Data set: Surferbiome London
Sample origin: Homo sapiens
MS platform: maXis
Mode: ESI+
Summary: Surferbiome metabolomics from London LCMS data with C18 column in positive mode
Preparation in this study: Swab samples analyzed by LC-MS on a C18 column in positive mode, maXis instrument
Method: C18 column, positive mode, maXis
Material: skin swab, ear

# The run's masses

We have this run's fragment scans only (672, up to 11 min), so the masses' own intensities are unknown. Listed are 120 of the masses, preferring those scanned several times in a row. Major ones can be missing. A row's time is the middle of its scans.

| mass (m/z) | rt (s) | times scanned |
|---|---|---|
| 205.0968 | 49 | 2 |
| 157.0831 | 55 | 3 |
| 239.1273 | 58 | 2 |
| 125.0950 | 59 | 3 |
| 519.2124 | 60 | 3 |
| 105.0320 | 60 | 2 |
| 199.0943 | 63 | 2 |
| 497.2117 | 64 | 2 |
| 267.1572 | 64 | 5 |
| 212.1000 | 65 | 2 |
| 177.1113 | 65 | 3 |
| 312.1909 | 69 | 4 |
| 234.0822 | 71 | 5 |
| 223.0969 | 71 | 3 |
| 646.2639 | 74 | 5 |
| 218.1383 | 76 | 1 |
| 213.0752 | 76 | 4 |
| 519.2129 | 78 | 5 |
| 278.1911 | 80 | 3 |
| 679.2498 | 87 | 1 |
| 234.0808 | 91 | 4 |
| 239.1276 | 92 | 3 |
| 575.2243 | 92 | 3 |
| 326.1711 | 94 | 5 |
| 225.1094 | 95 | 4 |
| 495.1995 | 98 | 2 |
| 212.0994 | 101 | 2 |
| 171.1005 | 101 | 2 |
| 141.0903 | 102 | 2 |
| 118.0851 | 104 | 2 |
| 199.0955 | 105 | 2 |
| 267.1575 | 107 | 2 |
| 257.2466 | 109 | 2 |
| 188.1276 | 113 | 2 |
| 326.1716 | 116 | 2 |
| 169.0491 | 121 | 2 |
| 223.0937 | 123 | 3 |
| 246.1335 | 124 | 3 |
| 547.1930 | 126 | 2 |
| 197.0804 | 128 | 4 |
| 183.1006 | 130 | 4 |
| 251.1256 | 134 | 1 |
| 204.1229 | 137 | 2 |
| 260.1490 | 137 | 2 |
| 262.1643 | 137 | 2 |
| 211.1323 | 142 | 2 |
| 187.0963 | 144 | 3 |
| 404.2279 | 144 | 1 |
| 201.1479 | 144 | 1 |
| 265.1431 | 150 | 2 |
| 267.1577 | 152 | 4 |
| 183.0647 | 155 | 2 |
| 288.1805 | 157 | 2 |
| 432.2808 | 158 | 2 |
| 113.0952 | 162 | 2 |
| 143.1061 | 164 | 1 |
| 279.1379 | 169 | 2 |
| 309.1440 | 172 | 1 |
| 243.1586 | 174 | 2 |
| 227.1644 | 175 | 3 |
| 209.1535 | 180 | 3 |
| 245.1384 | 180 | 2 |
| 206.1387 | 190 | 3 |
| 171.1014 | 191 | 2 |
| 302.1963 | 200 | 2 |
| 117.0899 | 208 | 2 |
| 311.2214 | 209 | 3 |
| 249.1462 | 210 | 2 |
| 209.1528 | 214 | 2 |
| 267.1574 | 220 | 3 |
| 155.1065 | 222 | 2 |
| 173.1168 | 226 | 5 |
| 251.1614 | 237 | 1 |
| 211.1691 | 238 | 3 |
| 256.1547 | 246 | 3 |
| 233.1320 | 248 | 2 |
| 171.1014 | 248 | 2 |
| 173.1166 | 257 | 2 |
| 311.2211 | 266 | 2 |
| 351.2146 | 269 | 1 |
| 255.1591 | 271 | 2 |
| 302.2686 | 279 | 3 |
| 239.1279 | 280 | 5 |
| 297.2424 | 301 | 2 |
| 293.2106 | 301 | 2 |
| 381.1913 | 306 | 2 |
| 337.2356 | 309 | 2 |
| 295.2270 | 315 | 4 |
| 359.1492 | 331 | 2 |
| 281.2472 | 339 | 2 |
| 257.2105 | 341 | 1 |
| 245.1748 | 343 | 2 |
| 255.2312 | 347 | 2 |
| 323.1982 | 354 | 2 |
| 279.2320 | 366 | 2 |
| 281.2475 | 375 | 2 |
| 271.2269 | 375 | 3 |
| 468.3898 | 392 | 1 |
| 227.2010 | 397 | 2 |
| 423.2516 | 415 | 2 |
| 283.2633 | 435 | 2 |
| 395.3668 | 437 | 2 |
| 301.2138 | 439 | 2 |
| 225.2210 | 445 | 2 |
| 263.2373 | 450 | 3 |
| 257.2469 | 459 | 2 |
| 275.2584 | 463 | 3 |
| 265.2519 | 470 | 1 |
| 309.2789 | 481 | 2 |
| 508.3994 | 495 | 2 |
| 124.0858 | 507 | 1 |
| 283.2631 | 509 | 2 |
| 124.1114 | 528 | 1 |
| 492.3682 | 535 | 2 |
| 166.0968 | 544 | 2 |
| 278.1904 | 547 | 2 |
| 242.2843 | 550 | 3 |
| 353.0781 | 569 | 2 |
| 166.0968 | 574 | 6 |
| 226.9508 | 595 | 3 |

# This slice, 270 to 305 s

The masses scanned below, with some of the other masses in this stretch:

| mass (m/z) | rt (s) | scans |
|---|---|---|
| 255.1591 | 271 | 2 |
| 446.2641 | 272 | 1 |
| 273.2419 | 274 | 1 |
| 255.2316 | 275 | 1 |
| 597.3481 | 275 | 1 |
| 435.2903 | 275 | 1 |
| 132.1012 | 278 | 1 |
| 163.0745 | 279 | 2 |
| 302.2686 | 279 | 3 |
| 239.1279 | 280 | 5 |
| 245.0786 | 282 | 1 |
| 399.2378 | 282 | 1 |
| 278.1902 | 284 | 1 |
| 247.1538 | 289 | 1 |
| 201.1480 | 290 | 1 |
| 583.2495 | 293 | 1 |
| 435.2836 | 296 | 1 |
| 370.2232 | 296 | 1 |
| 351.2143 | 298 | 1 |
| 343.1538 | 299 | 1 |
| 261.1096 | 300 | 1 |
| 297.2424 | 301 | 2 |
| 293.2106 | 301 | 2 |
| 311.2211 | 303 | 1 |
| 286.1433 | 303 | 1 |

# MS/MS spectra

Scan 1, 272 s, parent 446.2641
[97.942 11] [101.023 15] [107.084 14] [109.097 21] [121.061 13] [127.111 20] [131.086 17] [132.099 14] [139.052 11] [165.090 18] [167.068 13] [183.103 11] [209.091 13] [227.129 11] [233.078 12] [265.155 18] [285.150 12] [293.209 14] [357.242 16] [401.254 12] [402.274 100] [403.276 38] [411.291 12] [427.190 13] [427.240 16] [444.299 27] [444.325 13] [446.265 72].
Neutral losses: CO2 to 402.274. By mass alone: 101.023 C4H5O3+.

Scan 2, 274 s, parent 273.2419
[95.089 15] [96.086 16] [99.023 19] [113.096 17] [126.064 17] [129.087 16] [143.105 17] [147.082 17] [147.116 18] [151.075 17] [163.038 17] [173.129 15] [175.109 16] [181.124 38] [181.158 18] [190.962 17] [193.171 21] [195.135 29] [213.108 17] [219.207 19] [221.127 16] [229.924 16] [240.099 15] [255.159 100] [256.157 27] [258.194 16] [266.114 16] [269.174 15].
By mass alone: 113.096 C7H13O+.

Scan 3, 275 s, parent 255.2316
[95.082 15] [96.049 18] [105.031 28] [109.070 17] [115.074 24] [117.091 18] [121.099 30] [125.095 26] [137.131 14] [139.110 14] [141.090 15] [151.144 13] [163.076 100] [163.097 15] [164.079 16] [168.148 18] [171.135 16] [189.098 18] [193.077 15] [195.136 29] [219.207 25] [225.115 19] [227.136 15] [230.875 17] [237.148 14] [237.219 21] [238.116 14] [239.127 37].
Neutral losses: H2O to 237.219. Tentative composition C16H31O2+. Much of the strong signal is not assigned to this ion.

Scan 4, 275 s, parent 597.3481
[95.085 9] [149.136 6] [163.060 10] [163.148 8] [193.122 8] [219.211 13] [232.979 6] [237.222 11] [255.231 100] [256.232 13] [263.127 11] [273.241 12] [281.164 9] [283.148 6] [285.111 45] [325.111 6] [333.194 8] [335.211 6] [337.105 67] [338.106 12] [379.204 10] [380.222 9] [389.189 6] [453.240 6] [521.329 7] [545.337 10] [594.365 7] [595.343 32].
Neutral losses: C12H20O10 to 273.241. By mass alone: 163.148 C12H19+, 95.085 C7H11+.

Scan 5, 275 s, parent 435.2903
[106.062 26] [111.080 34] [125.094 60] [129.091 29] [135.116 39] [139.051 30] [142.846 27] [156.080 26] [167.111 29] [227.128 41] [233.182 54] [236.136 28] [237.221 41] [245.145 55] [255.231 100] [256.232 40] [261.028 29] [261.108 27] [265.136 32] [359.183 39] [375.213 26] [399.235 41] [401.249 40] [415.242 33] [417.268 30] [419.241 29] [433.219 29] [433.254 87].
By mass alone: 156.080 C11H10N+, 135.116 C10H15+, 129.091 C7H13O2+.

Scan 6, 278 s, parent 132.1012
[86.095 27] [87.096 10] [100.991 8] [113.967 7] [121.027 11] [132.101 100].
Neutral losses: CH2O2 to 86.095. Tentative composition C6H14NO2+. This scan alone may not settle the call.

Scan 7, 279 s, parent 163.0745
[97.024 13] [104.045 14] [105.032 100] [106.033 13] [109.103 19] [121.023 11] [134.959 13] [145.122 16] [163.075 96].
Ion formula C10H11O2+; adduct and structure open. This scan alone may not settle the call. Much of the strong signal is not assigned to this ion.

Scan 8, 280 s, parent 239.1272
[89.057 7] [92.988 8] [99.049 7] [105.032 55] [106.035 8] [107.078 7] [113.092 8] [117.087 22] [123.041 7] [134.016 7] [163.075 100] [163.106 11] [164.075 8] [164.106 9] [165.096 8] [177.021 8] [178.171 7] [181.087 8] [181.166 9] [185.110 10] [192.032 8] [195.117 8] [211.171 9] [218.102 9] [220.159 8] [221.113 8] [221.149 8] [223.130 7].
Ion C13H19O4+, likely [M+H]+ of C13H18O4; structure open. Class: Benzene and substituted derivatives.
Ranked candidates for C13H18O4 [M+H]+:
  1-(2-hydroxypropoxy)propan-2-yl benzoate, CC(O)COCC(C)OC(=O)c1ccccc1 (0.37)
  1-(1-hydroxypropan-2-yloxy)propan-2-yl benzoate, CC(CO)OCC(C)OC(=O)c1ccccc1 (0.10)
  not listed (0.53)

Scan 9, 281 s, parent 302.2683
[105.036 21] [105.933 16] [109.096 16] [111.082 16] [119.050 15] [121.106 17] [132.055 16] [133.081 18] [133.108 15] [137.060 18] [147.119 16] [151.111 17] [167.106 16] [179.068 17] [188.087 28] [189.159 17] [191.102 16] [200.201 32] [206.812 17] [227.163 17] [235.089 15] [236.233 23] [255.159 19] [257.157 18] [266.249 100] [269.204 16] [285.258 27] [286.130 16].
Tentative composition C17H36NO3+. This scan alone may not settle the call. Much of the strong signal is not assigned to this ion.

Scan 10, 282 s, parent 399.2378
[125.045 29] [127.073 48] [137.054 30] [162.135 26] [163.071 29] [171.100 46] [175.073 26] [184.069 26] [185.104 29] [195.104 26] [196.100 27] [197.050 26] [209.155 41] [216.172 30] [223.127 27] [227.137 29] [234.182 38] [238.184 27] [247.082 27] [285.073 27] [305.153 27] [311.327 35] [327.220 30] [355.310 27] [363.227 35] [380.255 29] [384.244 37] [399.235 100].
Tentative composition C21H35O7+. Much of the strong signal is not assigned to this ion.

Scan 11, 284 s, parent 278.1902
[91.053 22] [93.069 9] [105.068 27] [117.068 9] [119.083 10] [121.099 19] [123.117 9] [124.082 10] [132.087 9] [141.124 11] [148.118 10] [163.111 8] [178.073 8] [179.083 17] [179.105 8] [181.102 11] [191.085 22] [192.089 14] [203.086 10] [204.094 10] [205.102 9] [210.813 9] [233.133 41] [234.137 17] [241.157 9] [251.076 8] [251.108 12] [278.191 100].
By mass alone: 93.069 C7H9+.

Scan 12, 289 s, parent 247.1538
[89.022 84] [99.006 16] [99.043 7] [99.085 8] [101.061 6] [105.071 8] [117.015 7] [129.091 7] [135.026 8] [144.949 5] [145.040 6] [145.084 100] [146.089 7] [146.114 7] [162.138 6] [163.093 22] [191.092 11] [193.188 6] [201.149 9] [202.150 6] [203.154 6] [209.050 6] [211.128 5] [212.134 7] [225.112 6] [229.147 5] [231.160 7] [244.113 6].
Ion C12H23O5+, likely [M+H]+ of C12H22O5; structure open. This scan alone may not settle the call.
Ranked candidates for C12H22O5 [M+H]+:
  butyl 2-(2-butoxy-2-oxoethoxy)acetate, CCCCOC(=O)COCC(=O)OCCCC (0.16)
  dibutyl (s)-malate, CCCCOC(=O)CC(O)C(=O)OCCCC (0.08)
  butyl 2-[2-(2-methylpropoxy)-2-oxoethoxy]acetate, CCCCOC(=O)COCC(=O)OCC(C)C (0.03)
  not listed (0.73)

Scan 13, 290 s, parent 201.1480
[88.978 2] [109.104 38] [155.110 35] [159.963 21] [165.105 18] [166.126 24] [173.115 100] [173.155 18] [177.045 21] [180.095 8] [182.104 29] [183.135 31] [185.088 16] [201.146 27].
Neutral losses: C2H4 to 173.115. Tentative composition C11H21O3+. The call may need more than this one scan. Much of the strong signal is not assigned to this ion.

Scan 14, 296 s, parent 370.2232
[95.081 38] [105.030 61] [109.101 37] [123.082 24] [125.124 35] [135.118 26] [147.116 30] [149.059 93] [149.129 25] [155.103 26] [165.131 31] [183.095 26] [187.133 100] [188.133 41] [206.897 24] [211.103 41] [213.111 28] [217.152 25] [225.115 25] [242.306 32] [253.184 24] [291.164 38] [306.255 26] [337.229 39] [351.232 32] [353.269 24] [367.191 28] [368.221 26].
By mass alone: 147.116 C11H15+, 109.101 C8H13+.

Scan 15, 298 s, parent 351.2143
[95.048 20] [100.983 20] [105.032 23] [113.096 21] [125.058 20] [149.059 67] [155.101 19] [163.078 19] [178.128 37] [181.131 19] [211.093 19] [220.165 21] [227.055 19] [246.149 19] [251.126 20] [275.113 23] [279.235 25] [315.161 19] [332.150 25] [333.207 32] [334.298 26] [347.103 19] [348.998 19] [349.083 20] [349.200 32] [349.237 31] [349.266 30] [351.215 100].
Tentative composition C18H32NaO5+. Another ion of the same compound would help confirm this.

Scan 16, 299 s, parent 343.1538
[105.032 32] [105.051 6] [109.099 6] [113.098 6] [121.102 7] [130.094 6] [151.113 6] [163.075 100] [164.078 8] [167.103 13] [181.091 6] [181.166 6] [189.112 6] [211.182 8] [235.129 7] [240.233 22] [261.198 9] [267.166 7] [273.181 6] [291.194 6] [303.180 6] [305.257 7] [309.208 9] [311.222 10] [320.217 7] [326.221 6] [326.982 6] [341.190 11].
Fragments: 189.112 C9H17O4+, 163.075 C10H11O2+, 105.032 C7H5O+. [M+H]+ of C20H22O5; probably Di(propylene glycol) dibenzoate, CC(COCC(C)OC(=O)c1ccccc1)OC(=O)c1ccccc1 or a near isomer.
Ranked candidates for C20H22O5 [M+H]+:
  Di(propylene glycol) dibenzoate, CC(COCC(C)OC(=O)c1ccccc1)OC(=O)c1ccccc1 (0.43)
  2-(2-benzoyloxypropoxy)propyl benzoate, CC(COC(=O)c1ccccc1)OCC(C)OC(=O)c1ccccc1 (0.07)
  3-(3-benzoyloxypropoxy)propyl benzoate, O=C(OCCCOCCCOC(=O)c1ccccc1)c1ccccc1 (0.06)
  not listed (0.44)

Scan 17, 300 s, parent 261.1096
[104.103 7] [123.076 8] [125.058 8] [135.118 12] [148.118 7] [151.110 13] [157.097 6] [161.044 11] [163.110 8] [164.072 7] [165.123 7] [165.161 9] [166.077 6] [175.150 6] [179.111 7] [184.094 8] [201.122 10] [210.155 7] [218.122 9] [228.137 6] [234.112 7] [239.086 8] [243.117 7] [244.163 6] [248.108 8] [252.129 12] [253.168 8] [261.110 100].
Tentative composition C13H18NaO4+. Another ion of the same compound would help confirm this.

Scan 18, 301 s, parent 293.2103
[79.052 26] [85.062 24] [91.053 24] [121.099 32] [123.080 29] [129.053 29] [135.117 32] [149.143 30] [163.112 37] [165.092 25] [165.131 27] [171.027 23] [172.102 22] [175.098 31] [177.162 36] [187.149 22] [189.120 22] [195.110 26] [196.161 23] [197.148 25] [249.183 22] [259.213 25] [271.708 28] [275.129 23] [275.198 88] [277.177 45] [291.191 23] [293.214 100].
Neutral losses: H2O to 275.198. By mass alone: 135.117 C10H15+.

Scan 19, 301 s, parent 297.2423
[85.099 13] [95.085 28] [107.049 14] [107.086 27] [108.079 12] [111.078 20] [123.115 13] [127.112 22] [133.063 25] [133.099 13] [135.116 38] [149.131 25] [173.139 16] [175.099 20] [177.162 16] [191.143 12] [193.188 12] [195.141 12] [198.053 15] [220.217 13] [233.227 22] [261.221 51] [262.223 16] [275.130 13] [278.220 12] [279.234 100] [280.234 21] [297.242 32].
Ion formula C18H33O3+; adduct and structure open.

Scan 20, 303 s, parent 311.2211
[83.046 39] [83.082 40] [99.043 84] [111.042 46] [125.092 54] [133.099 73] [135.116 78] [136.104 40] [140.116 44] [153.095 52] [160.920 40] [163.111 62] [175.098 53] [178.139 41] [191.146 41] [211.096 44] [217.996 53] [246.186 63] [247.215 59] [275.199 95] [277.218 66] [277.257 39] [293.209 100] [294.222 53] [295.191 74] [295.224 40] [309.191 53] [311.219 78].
Neutral losses: H2O to 293.209, 2 H2O to 275.199. Tentative composition C18H31O4+. Much of the strong signal is not assigned to this ion.

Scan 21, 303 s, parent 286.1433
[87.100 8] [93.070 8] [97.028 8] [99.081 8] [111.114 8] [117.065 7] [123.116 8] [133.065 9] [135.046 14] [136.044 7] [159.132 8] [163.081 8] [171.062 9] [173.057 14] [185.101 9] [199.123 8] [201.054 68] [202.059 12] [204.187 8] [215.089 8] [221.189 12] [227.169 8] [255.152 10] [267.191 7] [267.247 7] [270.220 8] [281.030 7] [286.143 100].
Tentative composition C17H20NO3+.

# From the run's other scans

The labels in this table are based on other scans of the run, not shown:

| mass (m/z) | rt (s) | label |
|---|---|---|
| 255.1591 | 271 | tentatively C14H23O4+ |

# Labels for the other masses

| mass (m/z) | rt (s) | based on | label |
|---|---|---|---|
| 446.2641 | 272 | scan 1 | unknown |
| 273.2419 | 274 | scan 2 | unknown |
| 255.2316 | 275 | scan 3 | tentatively C16H31O2+ (the spectrum may be mixed) |
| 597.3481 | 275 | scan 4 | unknown |
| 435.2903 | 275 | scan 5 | unknown |
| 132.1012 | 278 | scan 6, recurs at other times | tentatively C6H14NO2+ (perhaps background, or a peak's tail) |
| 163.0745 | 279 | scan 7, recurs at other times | probably C10H11O2+ (the spectrum may be mixed) (perhaps background, or a peak's tail) |
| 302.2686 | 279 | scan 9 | tentatively C17H36NO3+ (the spectrum may be mixed) |
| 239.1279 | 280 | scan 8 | probably C13H18O4 [M+H]+ |
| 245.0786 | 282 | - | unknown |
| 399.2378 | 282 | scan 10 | tentatively C21H35O7+ (the spectrum may be mixed) |
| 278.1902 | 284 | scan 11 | unknown |
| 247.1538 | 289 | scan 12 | probably C12H22O5 [M+H]+ |
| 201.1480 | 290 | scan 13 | tentatively C11H21O3+ (the spectrum may be mixed) |
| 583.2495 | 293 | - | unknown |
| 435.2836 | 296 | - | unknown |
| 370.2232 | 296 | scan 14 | unknown |
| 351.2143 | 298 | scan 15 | tentatively C18H32NaO5+ |
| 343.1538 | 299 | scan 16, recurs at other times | likely Di(propylene glycol) dibenzoate or an isomer, C20H22O5 [M+H]+, usually a lab contaminant (perhaps background, or a peak's tail) |
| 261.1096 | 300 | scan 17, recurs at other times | tentatively C13H18NaO4+ (perhaps background, or a peak's tail) |
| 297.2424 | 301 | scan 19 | probably C18H33O3+ |
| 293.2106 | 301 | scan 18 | unknown |
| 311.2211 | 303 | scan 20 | tentatively C18H31O4+ (the spectrum may be mixed) |
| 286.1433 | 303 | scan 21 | tentatively C17H20NO3+ |